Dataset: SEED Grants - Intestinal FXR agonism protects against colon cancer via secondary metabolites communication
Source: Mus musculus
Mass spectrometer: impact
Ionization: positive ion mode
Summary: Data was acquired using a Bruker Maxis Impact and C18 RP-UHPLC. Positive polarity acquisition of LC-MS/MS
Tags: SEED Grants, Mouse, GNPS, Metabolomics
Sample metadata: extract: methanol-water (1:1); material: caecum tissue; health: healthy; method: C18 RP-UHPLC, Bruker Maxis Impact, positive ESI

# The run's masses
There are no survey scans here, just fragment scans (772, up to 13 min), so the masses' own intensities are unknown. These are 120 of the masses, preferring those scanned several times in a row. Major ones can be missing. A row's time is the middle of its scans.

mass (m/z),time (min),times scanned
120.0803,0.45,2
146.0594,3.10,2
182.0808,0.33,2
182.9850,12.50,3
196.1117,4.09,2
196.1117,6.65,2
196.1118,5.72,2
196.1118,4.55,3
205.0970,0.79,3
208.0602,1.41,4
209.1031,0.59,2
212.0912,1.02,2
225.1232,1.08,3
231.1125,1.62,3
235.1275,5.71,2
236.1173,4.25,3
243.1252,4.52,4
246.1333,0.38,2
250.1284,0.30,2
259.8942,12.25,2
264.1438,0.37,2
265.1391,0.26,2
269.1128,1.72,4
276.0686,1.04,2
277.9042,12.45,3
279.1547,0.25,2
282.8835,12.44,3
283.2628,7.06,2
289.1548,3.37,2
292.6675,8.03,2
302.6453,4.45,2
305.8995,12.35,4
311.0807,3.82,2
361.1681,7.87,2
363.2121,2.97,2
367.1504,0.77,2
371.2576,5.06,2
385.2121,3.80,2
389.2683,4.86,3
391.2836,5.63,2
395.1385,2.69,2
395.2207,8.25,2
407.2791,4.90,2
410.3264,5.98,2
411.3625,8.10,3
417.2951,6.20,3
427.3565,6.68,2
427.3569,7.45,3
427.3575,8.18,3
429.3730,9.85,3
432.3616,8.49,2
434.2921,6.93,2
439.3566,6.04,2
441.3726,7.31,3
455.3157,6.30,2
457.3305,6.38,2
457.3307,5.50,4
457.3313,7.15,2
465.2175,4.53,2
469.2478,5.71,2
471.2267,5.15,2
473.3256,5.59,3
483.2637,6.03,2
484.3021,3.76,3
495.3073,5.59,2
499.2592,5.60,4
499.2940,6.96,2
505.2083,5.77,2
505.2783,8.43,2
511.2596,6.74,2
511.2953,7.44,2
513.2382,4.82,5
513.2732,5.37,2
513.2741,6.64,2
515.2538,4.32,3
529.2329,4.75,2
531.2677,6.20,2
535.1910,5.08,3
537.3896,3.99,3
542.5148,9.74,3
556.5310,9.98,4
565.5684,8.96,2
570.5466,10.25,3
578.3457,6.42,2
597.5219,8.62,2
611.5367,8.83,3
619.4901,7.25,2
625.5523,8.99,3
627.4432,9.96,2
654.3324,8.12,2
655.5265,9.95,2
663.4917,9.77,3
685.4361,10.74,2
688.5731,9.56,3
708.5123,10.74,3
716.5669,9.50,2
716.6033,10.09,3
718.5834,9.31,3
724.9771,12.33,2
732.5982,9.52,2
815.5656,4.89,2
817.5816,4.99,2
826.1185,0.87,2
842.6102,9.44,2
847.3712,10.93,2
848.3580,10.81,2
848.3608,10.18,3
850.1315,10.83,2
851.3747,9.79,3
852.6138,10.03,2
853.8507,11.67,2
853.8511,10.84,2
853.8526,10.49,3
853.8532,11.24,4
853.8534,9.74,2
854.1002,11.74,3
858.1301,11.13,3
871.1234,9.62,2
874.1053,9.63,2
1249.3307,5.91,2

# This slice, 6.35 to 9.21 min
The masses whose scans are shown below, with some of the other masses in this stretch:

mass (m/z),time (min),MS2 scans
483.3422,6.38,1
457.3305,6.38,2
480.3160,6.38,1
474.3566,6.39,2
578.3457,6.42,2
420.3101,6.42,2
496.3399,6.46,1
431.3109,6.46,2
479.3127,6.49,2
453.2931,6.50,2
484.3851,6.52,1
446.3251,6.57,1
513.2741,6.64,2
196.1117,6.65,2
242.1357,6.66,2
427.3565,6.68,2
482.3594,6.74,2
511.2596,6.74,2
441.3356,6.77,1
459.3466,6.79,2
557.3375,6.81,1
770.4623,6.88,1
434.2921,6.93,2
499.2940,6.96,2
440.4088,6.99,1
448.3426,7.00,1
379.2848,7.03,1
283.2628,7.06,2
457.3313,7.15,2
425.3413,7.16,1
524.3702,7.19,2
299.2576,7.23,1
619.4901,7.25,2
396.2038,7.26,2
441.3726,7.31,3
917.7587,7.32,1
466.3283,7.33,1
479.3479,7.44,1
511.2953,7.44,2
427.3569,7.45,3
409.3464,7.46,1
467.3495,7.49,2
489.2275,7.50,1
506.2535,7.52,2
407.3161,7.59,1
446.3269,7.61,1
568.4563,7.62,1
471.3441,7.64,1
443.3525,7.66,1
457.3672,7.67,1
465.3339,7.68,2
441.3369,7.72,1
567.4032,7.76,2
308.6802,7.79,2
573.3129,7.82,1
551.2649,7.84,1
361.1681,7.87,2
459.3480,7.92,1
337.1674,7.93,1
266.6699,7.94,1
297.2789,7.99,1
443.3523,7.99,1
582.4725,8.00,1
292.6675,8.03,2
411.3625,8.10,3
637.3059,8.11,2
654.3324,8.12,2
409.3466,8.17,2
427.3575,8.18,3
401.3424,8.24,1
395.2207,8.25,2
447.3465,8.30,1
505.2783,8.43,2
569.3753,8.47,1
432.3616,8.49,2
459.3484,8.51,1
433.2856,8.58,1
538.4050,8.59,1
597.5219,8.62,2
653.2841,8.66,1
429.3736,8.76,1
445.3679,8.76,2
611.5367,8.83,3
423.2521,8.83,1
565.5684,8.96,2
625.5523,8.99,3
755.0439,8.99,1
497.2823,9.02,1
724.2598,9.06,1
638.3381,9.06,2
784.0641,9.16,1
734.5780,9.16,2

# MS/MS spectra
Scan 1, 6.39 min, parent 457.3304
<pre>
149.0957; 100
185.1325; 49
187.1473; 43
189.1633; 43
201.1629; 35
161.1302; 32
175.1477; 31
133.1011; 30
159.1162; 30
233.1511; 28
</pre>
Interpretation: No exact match. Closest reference: Betulonic acid, C=C(C)C1CCC2(C(=O)O)CCC3(C)C(CCC4C5(C)CCC(=O)C(C)(C)C5CCC43C)C12 ([M+H]+ 455.3520), shifted by +1.9793 (+O -CH2). So [M+H]+ of C29H44O4. Treat the relationship as a lead only.
Fragment ions: m/z 201.1629 C15H21+; m/z 189.1633 C14H21+; m/z 187.1473 C14H19+; m/z 185.1325 C14H17+; m/z 175.1477 C13H19+; m/z 159.1162 C12H15+; m/z 149.0957 C10H13O+; m/z 133.1011 C10H13+

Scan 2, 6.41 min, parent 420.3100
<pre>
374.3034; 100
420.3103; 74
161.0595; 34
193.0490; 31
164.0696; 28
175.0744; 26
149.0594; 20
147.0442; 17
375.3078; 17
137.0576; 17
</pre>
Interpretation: Ion C25H42NO4+, likely [M+H]+ of C25H41NO4; structure open.
Candidates for C25H41NO4 [M+H]+, with the chance of each: 0.16 CCCCCCCCCCCCCCCC1NC(C(=O)O)Cc2cc(O)c(O)cc21 (in silico); 0.84 something else
Fragment ions: m/z 420.3103 C25H42NO4+ (precursor); m/z 374.3034 C24H40NO2+ loss of CH2O2; m/z 193.0490 C10H9O4+; m/z 175.0744 C11H11O2+; m/z 164.0696 C9H10NO2+; m/z 161.0595 C10H9O2+; m/z 149.0594 C9H9O2+; m/z 147.0442 C9H7O2+

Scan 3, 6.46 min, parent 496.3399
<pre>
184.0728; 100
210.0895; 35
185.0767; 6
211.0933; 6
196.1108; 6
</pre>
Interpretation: Ion formula C24H51NO7P+; adduct and structure open. Class: Glycerophospholipids.
Fragment ions: m/z 196.1108 C14H14N+; m/z 184.0728 C5H15NO4P+

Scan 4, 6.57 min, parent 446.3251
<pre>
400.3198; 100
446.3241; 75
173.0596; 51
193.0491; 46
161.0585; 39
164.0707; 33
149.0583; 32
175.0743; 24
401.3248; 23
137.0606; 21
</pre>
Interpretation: Ion formula C27H44NO4+; adduct and structure open.
Fragment ions: m/z 446.3241 C27H44NO4+ (precursor); m/z 400.3198 C26H42NO2+ loss of CH2O2; m/z 193.0491 C10H9O4+; m/z 175.0743 C11H11O2+; m/z 173.0596 C11H9O2+; m/z 164.0707 C9H10NO2+; m/z 161.0585 C10H9O2+; m/z 149.0583 C9H9O2+

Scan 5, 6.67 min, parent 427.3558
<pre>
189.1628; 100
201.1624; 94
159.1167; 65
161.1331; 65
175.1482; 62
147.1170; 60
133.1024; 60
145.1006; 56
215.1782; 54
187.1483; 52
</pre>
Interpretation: Ion formula C29H47O2+; adduct and structure open.
Fragment ions: m/z 215.1782 C16H23+; m/z 201.1624 C15H21+; m/z 189.1628 C14H21+; m/z 187.1483 C14H19+; m/z 175.1482 C13H19+; m/z 159.1167 C12H15+; m/z 147.1170 C11H15+; m/z 145.1006 C11H13+

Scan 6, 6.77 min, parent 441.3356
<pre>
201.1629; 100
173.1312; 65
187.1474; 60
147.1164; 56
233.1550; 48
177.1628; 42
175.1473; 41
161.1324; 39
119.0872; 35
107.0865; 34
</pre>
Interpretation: Ion formula C29H45O3+; adduct and structure open.
Fragment ions: m/z 201.1629 C15H21+; m/z 187.1474 C14H19+; m/z 177.1628 C13H21+; m/z 175.1473 C13H19+; m/z 173.1312 C13H17+; m/z 161.1324 C12H17+; m/z 147.1164 C11H15+

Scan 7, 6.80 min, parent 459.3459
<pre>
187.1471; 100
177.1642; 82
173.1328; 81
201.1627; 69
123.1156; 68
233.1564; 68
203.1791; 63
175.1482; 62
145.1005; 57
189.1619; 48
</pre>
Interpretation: Ion C29H47O4+, likely [M+H]+ of C29H46O4; structure open. Class: Prenol lipids.
Fragment ions: m/z 203.1791 C15H23+; m/z 201.1627 C15H21+; m/z 187.1471 C14H19+; m/z 175.1482 C13H19+; m/z 173.1328 C13H17+; m/z 145.1005 C11H13+; m/z 123.1156 C9H15+

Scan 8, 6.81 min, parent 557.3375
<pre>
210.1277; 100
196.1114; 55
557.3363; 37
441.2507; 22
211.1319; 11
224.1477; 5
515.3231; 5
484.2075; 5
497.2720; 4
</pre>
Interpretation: Tentative composition C35H45N2O4+.
Candidates for C35H45N2O4 [M]+, with the chance of each: 0.23 CC1(C)C(=CC=CC2=[N+](CCCCCC(=O)O)c3ccccc3C2(C)C)N(CCCCCC(=O)O)c2ccccc21; 0.77 something else
Fragment ions: m/z 557.3363 C35H45N2O4+ (precursor); m/z 515.3231 C33H43N2O3+ loss of C2H2O; m/z 441.2507 C29H33N2O2+ loss of C6H12O2; m/z 210.1277 C15H16N+; m/z 196.1114 C14H14N+

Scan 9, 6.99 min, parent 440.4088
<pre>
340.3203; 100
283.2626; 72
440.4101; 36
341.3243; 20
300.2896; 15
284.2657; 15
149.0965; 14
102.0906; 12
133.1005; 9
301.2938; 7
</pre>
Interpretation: Ion C27H54NO3+, likely [M+H]+ of C27H53NO3; structure open. Class: Fatty Acyls.
Candidates for C27H53NO3 [M+H]+, with the chance of each: 0.21 CCCCCCCCCCCCCCCC(=O)OCCN1C(C)(C)CC(O)CC1(C)C (in silico); 0.79 something else
Fragment ions: m/z 440.4101 C27H54NO3+ (precursor); m/z 340.3203 C21H42NO2+ loss of C6H12O; m/z 300.2896 C18H38NO2+ loss of C9H16O; m/z 283.2626 C18H35O2+ loss of C9H19NO; m/z 149.0965 C10H13O+; m/z 133.1005 C10H13+; m/z 102.0906 C5H12NO+

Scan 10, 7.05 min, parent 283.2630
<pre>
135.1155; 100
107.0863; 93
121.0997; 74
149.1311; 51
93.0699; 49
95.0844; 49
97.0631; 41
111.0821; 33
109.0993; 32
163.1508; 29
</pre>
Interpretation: Ion formula C18H35O2+; adduct and structure open. This ion alone may not settle the call.

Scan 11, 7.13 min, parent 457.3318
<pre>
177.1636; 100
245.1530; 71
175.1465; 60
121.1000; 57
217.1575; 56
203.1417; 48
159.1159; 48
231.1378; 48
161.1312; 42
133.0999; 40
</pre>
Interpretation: Ion C29H45O4+, likely [M+H]+ of C29H44O4; structure open.
Fragment ions: m/z 245.1530 C16H21O2+; m/z 231.1378 C15H19O2+; m/z 217.1575 C15H21O+; m/z 203.1417 C14H19O+; m/z 177.1636 C13H21+; m/z 161.1312 C12H17+; m/z 159.1159 C12H15+; m/z 133.0999 C10H13+; m/z 121.1000 C9H13+

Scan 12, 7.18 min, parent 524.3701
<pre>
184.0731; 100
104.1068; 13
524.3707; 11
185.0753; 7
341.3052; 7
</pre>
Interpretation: lysophosphatidylcholine; LPC 18:0; C26H54NO7P; [M+H]+. Branching and the place of the chain on the backbone are not determined.
Fragment ions: m/z 524.3707 C26H55NO7P+ (precursor); m/z 341.3052 C21H41O3+ loss of C5H14NO4P; m/z 184.0731 C5H15NO4P+; m/z 104.1068 C5H14NO+

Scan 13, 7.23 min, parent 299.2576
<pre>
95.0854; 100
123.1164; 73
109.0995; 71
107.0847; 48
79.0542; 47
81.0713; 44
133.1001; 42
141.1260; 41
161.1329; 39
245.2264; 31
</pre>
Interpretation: Tentatively 10-Oxooctadecanoic acid, CCCCCCCCC(=O)CCCCCCCCC(=O)O (C18H34O3, [M+H]+). Class: Fatty Acyls.
Candidates for C18H34O3 [M+H]+, with the chance of each: 0.62 10-Oxooctadecanoic acid, CCCCCCCCC(=O)CCCCCCCCC(=O)O; 0.38 something else
Fragment ions: m/z 245.2264 C18H29+ loss of 3 H2O; m/z 161.1329 C12H17+; m/z 141.1260 C9H17O+ loss of C9H18O2; m/z 133.1001 C10H13+; m/z 123.1164 C9H15+ loss of C9H20O3; m/z 107.0847 C8H11+; m/z 95.0854 C7H11+; m/z 79.0542 C6H7+

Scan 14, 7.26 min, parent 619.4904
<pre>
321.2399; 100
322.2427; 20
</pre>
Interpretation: Appears at about the same time as scan 13, and together they fit one molecule, C18H34O3, as [M+H]+ there and [2M+Na]+ here. The ion is then C36H68NaO6+.

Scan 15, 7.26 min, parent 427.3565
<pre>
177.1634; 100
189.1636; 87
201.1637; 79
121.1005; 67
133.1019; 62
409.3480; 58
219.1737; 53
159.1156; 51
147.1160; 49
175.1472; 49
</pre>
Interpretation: Ion formula C29H47O2+; adduct and structure open.
Fragment ions: m/z 219.1737 C15H23O+; m/z 201.1637 C15H21+; m/z 189.1636 C14H21+; m/z 177.1634 C13H21+; m/z 175.1472 C13H19+; m/z 159.1156 C12H15+; m/z 147.1160 C11H15+; m/z 121.1005 C9H13+

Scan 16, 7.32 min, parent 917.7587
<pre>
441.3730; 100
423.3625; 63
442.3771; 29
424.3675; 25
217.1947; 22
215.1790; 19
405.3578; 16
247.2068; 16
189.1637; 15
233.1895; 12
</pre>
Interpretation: Ion formula C60H101O6+; adduct and structure open.
Fragment ions: m/z 441.3730 C30H49O2+; m/z 423.3625 C30H47O+; m/z 405.3578 C23H49O5+; m/z 233.1895 C16H25O+; m/z 217.1947 C16H25+; m/z 215.1790 C16H23+; m/z 189.1637 C14H21+

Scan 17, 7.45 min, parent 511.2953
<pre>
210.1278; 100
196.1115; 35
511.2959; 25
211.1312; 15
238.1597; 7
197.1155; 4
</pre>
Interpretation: Tentatively CCOC(=O)C=Cc1cccc(N(Cc2ccc(-c3ccc(N(C)C)cc3)cc2)C(=O)C2CCCCC2)c1 (C33H38N2O3, [M+H]+).
Candidates for C33H38N2O3 [M+H]+, with the chance of each: 0.53 CCOC(=O)C=Cc1cccc(N(Cc2ccc(-c3ccc(N(C)C)cc3)cc2)C(=O)C2CCCCC2)c1; 0.47 something else
Fragment ions: m/z 511.2959 C33H39N2O3+ (precursor); m/z 210.1278 C15H16N+; m/z 196.1115 C14H14N+

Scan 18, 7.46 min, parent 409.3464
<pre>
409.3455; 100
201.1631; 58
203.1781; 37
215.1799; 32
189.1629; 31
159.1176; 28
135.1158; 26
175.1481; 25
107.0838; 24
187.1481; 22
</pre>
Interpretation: Ion formula C29H45O+; adduct and structure open.
Fragment ions: m/z 409.3455 C29H45O+ (precursor); m/z 203.1781 C15H23+; m/z 201.1631 C15H21+; m/z 189.1629 C14H21+; m/z 187.1481 C14H19+; m/z 175.1481 C13H19+; m/z 135.1158 C10H15+

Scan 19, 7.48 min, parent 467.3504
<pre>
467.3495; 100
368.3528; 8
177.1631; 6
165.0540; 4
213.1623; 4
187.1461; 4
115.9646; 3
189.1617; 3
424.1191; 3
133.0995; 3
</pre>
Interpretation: Unassigned.

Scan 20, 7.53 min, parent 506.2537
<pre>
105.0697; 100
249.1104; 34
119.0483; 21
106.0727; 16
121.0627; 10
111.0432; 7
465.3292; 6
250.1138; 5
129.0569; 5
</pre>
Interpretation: [M+NH4]+ of C30H32O6; a weak lead is Cc1ccc(C2OCC(C3OC(c4ccc(C)cc4)OC4COC(c5ccc(C)cc5)OC43)O2)cc1 or something close to it.
Candidates for C30H32O6 [M+NH4]+, with the chance of each: 0.19 Cc1ccc(C2OCC(C3OC(c4ccc(C)cc4)OC4COC(c5ccc(C)cc5)OC43)O2)cc1; 0.81 something else
Fragment ions: m/z 249.1104 C14H17O4+; m/z 119.0483 C8H7O+; m/z 111.0432 C6H7O2+; m/z 105.0697 C8H9+

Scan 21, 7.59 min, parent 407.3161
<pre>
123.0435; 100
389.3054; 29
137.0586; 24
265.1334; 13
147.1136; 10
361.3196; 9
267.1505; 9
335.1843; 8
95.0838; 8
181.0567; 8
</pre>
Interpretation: Tentative composition C25H43O4+.
Fragment ions: m/z 389.3054 C25H41O3+ loss of H2O; m/z 137.0586 C8H9O2+; m/z 123.0435 C7H7O2+

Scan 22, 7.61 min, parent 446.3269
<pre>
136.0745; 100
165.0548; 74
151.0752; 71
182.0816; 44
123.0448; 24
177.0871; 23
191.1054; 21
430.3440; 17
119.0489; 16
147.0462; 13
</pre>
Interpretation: Ion formula C27H44NO4+; adduct and structure open. Class: Carboxylic acids and derivatives.
Fragment ions: m/z 191.1054 C12H15O2+; m/z 165.0548 C9H9O3+; m/z 151.0752 C9H11O2+; m/z 136.0745 C8H10NO+; m/z 119.0489 C8H7O+

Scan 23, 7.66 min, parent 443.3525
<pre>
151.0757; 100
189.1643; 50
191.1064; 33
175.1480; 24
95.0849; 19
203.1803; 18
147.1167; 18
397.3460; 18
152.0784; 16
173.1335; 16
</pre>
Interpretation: Ion formula C29H47O3+; adduct and structure open. A better scan would help confirm this.
Fragment ions: m/z 397.3460 C28H45O+ loss of CH2O2; m/z 191.1064 C12H15O2+; m/z 175.1480 C13H19+; m/z 151.0757 C9H11O2+; m/z 147.1167 C11H15+; m/z 95.0849 C7H11+

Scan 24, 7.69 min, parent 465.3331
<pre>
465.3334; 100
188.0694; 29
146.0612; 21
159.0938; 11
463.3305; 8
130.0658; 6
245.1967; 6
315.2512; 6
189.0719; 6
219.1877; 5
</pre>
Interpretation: Tentative composition C29H46NaO3+. A better scan would help confirm this.

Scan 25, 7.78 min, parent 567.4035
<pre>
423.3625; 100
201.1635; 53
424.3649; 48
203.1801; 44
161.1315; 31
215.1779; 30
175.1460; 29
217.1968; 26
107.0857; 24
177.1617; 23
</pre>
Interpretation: Tentative composition C36H55O5+.
Candidates for C36H56O6 [M+H-H2O]+, with the chance of each: 0.14 CC1=C(O)C(=O)CC(OC2CC(C)(C)CC3C4=CCC5C6(C)CCC(O)C(C)(CO)C6CCC5(C)C4(C)CCC23C)O1; 0.86 something else
Fragment ions: m/z 423.3625 C30H47O+ loss of C6H8O4; m/z 215.1779 C16H23+; m/z 201.1635 C15H21+; m/z 161.1315 C12H17+; m/z 107.0857 C8H11+

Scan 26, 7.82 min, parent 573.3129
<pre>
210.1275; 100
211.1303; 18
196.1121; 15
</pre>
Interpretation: Candidate ion formulas, none certain: C26H45N4O10+ 0.09.

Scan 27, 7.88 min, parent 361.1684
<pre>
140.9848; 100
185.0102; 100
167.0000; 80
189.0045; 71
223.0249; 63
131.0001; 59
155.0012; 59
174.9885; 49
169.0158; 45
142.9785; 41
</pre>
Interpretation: Reads as metal adduct ion.

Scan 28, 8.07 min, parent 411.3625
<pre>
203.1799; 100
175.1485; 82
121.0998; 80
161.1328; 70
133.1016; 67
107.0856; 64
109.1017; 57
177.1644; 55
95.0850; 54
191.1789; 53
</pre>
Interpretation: Ion formula C29H47O+; adduct and structure open. A better scan would help confirm this.
Fragment ions: m/z 191.1789 C14H23+; m/z 161.1328 C12H17+; m/z 133.1016 C10H13+; m/z 121.0998 C9H13+; m/z 109.1017 C8H13+; m/z 107.0856 C8H11+; m/z 95.0850 C7H11+

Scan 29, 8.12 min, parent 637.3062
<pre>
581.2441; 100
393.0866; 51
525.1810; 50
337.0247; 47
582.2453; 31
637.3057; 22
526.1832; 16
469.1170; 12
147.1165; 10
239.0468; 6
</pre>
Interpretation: Mass differences fit C4H8 to 581.2441. Small ions: 147.1165 C11H15+.

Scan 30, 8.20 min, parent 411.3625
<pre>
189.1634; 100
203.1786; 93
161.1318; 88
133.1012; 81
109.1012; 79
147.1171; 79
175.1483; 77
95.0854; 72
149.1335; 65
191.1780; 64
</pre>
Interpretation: Ion C29H47O+, likely [M+H]+ of C29H46O; structure open.
Candidates for C29H46O [M+H]+, with the chance of each: 0.29 CC1(C)CCC2CCC3(C)C(=CCC4C5(C)CCC(=O)C(C)(C)C5CCC43C)C2C1; 0.03 CC1CCC2(C)CCC3(C)C(=CCC4C5(C)CCC(=O)C(C)C5CCC43C)C2C1C; 0.68 something else
Fragment ions: m/z 203.1786 C15H23+; m/z 191.1780 C14H23+; m/z 189.1634 C14H21+; m/z 175.1483 C13H19+; m/z 161.1318 C12H17+; m/z 147.1171 C11H15+; m/z 133.1012 C10H13+; m/z 109.1012 C8H13+; m/z 95.0854 C7H11+

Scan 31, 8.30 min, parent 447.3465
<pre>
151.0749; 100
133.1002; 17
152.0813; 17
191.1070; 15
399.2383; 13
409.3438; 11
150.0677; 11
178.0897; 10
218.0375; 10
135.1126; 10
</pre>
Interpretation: Ion formula C28H47O4+; adduct and structure open. Class: Prenol lipids.
Candidates for C28H46O4 [M+H]+, with the chance of each: 0.21 13'-Carboxy-gamma-tocopherol, Cc1c(O)cc2c(c1C)OC(C)(CCCC(C)CCCC(C)CCCC(C)C(=O)O)CC2; 0.79 something else
Fragment ions: m/z 151.0749 C9H11O2+; m/z 150.0677 C9H10O2+•; m/z 133.1002 C10H13+

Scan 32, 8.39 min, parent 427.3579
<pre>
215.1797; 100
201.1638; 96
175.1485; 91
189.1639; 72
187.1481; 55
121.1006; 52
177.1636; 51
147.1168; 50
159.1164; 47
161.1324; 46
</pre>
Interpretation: Ion formula C29H47O2+; adduct and structure open.
Fragment ions: m/z 201.1638 C15H21+; m/z 189.1639 C14H21+; m/z 187.1481 C14H19+; m/z 177.1636 C13H21+; m/z 175.1485 C13H19+; m/z 161.1324 C12H17+; m/z 159.1164 C12H15+; m/z 147.1168 C11H15+; m/z 121.1006 C9H13+

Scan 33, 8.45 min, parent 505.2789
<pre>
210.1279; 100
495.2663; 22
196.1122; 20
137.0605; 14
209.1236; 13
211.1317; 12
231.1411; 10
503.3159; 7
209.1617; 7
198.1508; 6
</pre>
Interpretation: No annotation.

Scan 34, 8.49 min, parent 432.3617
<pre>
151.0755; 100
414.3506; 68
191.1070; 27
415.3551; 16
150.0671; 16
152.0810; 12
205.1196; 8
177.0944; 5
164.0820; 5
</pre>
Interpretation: Mass differences fit H2O to 414.3506. Small ions: 151.0755 C9H11O2+.

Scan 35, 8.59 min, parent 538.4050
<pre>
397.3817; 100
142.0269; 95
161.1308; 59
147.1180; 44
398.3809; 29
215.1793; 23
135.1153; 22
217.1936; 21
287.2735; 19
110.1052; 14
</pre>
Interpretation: Not annotated.

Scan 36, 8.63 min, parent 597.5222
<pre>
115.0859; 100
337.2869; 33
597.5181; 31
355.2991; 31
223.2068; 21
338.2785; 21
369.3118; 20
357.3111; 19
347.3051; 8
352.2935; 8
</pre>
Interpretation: Ion formula C35H69N2O5+; adduct and structure open. A better scan would help confirm this.

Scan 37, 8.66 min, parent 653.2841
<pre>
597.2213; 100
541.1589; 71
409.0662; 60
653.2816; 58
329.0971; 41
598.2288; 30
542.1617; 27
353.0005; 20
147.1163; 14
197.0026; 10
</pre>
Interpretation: Formula only (level 4): C36H39F3N2O6, [M+H]+.
Fragment ions: m/z 653.2816 C36H40F3N2O6+ (precursor); m/z 598.2288 C32H33F3N2O6+•; m/z 597.2213 C32H32F3N2O6+ loss of C4H8; m/z 409.0662 C23H12F3O4+; m/z 147.1163 C11H15+

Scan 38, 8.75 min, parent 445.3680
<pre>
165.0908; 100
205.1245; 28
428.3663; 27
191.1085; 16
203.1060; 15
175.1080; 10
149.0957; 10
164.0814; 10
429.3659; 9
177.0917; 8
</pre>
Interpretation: Ion formula C29H49O3+; adduct and structure open. Class: Prenol lipids. A better scan would help confirm this.
Fragment ions: m/z 203.1060 C13H15O2+; m/z 165.0908 C10H13O2+; m/z 149.0957 C10H13O+

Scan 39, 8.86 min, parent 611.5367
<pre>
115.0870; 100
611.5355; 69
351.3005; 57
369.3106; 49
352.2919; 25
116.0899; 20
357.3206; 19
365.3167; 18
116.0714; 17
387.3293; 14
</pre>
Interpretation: [M+H]+ of C36H70N2O5; probably NAOrn 15:0/16:0, CCCCCCCCCCCCCCC(=O)OC(CCCCCCCC)CCCCCCC(=O)NC(CCCN)C(=O)O or a near isomer. Class: Carboxylic acids and derivatives.
Fragment ions: m/z 611.5355 C36H71N2O5+ (precursor); m/z 369.3106 C21H41N2O3+; m/z 365.3167 C22H41N2O2+; m/z 351.3005 C21H39N2O2+; m/z 115.0870 C5H11N2O+

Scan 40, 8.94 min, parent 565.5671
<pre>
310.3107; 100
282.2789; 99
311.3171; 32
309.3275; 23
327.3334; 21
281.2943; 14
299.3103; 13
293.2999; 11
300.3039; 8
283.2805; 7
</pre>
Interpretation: [M+H]+ of C36H72N2O2; probably N-[2-(hexadecanoylamino)ethyl]octadecanamide, CCCCCCCCCCCCCCCCCC(=O)NCCNC(=O)CCCCCCCCCCCCCCC or a near isomer. Class: Fatty Acyls. A better scan would help confirm this.
Fragment ions: m/z 310.3107 C20H40NO+; m/z 282.2789 C18H36NO+; m/z 281.2943 C18H37N2+

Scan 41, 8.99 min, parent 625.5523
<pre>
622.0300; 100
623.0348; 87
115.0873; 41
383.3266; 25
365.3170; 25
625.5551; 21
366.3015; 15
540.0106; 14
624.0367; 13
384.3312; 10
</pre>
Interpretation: Ion formula C37H73N2O5+; adduct and structure open. Much of the strong signal is not assigned to this ion.

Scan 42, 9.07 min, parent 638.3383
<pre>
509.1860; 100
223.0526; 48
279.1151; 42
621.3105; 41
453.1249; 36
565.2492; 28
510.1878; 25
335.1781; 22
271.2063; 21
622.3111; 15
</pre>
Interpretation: Ion formula C33H54NO7P2+; adduct and structure open.

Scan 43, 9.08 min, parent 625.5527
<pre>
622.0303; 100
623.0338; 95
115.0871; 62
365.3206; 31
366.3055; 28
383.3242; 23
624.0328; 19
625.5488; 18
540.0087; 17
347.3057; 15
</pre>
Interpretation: Ion formula C37H73N2O5+; adduct and structure open. Much of the strong signal is not assigned to this ion.

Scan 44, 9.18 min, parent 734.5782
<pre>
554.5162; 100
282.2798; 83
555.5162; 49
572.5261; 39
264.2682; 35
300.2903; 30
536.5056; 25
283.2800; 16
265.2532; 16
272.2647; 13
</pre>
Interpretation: Ion formula C40H80NO10+; adduct and structure open. A better scan would help confirm this.

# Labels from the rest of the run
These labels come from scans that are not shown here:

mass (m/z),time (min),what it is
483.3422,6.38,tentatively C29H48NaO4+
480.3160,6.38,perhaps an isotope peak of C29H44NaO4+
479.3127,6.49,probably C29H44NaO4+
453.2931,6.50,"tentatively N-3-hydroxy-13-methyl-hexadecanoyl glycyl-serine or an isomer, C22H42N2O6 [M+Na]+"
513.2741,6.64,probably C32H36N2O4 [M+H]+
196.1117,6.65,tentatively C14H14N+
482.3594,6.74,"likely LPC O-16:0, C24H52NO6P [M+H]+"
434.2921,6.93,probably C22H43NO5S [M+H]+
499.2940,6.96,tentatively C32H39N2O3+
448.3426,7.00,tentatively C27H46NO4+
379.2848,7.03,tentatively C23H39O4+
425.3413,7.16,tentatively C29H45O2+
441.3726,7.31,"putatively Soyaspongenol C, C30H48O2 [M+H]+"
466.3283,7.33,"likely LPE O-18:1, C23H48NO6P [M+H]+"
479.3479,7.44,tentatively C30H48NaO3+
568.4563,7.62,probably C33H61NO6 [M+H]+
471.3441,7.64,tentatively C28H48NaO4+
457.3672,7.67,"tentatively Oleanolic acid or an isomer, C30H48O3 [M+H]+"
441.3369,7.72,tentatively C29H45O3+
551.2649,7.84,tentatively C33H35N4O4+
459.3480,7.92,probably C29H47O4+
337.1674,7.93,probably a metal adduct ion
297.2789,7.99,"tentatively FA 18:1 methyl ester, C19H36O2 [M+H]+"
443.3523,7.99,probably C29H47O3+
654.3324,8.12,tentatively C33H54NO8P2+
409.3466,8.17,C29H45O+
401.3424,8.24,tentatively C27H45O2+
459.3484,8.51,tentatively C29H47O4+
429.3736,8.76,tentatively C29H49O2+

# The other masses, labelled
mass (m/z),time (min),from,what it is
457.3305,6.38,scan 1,probably C29H44O4 [M+H]+
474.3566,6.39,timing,probably [M+NH4]+ of the molecule that gives 457.3305 (C29H44O4)
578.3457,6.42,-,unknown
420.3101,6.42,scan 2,probably C25H41NO4 [M+H]+
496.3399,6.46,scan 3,C24H51NO7P+
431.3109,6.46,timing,probably [M+H]+ of the molecule that gives 453.2931 (C22H42N2O6)
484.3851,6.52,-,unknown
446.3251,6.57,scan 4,C27H44NO4+
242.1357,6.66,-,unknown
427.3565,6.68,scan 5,C29H47O2+
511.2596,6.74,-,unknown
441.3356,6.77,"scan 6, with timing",probably [M+H-H2O]+ of the molecule that gives 459.3466 (C29H46O4)
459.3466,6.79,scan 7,probably C29H46O4 [M+H]+
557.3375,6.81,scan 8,tentatively C35H45N2O4+
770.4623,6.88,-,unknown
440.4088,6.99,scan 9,probably C27H53NO3 [M+H]+
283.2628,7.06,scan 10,probably C18H35O2+
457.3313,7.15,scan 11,probably C29H44O4 [M+H]+
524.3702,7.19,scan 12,"LPC 18:0, C26H54NO7P [M+H]+"
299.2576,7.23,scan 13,"tentatively 10-Oxooctadecanoic acid, C18H34O3 [M+H]+"
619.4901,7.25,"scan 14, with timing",probably [2M+Na]+ of the molecule that gives 299.2576 (tentatively 10-Oxooctadecanoic acid)
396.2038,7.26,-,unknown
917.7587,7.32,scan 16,C60H101O6+
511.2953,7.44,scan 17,"tentatively CCOC(=O)C=Cc1cccc(N(Cc2ccc(-c3ccc(N(C)C)cc3)cc2)C(=O)C2CCCCC2)c1, C33H38N2O3 [M+H]+"
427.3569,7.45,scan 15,C29H47O2+
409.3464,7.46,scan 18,C29H45O+
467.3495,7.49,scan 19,unknown
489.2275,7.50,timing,"probably [M+H]+ of the molecule that gives 506.2535 (C30H32O6), usually a lab contaminant"
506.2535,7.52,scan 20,"tentatively Cc1ccc(C2OCC(C3OC(c4ccc(C)cc4)OC4COC(c5ccc(C)cc5)OC43)O2)cc1 or an isomer, C30H32O6 [M+NH4]+, usually a lab contaminant"
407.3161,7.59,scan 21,tentatively C25H43O4+
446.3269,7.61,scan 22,C27H44NO4+
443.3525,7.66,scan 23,probably C29H47O3+
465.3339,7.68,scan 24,tentatively C29H46NaO3+
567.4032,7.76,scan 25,tentatively C36H55O5+
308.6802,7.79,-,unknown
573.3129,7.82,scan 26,unknown
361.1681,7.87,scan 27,probably a metal adduct ion
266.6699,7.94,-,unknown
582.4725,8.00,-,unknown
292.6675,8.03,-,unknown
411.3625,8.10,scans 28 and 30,probably C29H46O [M+H]+
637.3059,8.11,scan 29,unknown
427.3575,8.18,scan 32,C29H47O2+
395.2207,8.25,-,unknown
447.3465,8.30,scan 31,C28H47O4+
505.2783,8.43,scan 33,unknown
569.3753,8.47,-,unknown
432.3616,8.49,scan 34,unknown
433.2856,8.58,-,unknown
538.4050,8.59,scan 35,unknown
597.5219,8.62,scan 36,probably C35H69N2O5+
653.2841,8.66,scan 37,probably C36H39F3N2O6 [M+H]+
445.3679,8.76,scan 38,probably C29H49O3+
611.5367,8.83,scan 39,"likely NAOrn 15:0/16:0 or an isomer, C36H70N2O5 [M+H]+"
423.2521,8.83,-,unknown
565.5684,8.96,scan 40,"likely N-[2-(hexadecanoylamino)ethyl]octadecanamide or an isomer, C36H72N2O2 [M+H]+, usually a lab contaminant"
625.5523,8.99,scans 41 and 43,probably C37H73N2O5+ (the spectrum may be mixed)
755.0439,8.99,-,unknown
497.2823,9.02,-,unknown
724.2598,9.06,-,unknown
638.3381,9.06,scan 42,probably C33H54NO7P2+
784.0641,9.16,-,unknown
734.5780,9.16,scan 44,probably C40H80NO10+

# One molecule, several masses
- At 6.38 min, 2 masses probably come from one molecule, C29H44O4: 457.3305 [M+H]+ and 474.3566 [M+NH4]+.
- At 6.50 min, 2 masses probably come from one molecule, tentatively N-3-hydroxy-13-methyl-hexadecanoyl glycyl-serine or an isomer (C22H42N2O6): 453.2931 [M+Na]+ and 431.3109 [M+H]+.
- At 6.79 min, 2 masses probably come from one molecule, C29H46O4: 459.3466 [M+H]+ and 441.3356 [M+H-H2O]+.
- At 7.23 min, 2 masses probably come from one molecule, tentatively 10-Oxooctadecanoic acid (C18H34O3): 299.2576 [M+H]+ and 619.4901 [2M+Na]+.
- At 7.52 min, 2 masses probably come from one molecule, tentatively Cc1ccc(C2OCC(C3OC(c4ccc(C)cc4)OC4COC(c5ccc(C)cc5)OC43)O2)cc1 or an isomer (C30H32O6), usually a lab contaminant: 506.2535 [M+NH4]+ and 489.2275 [M+H]+.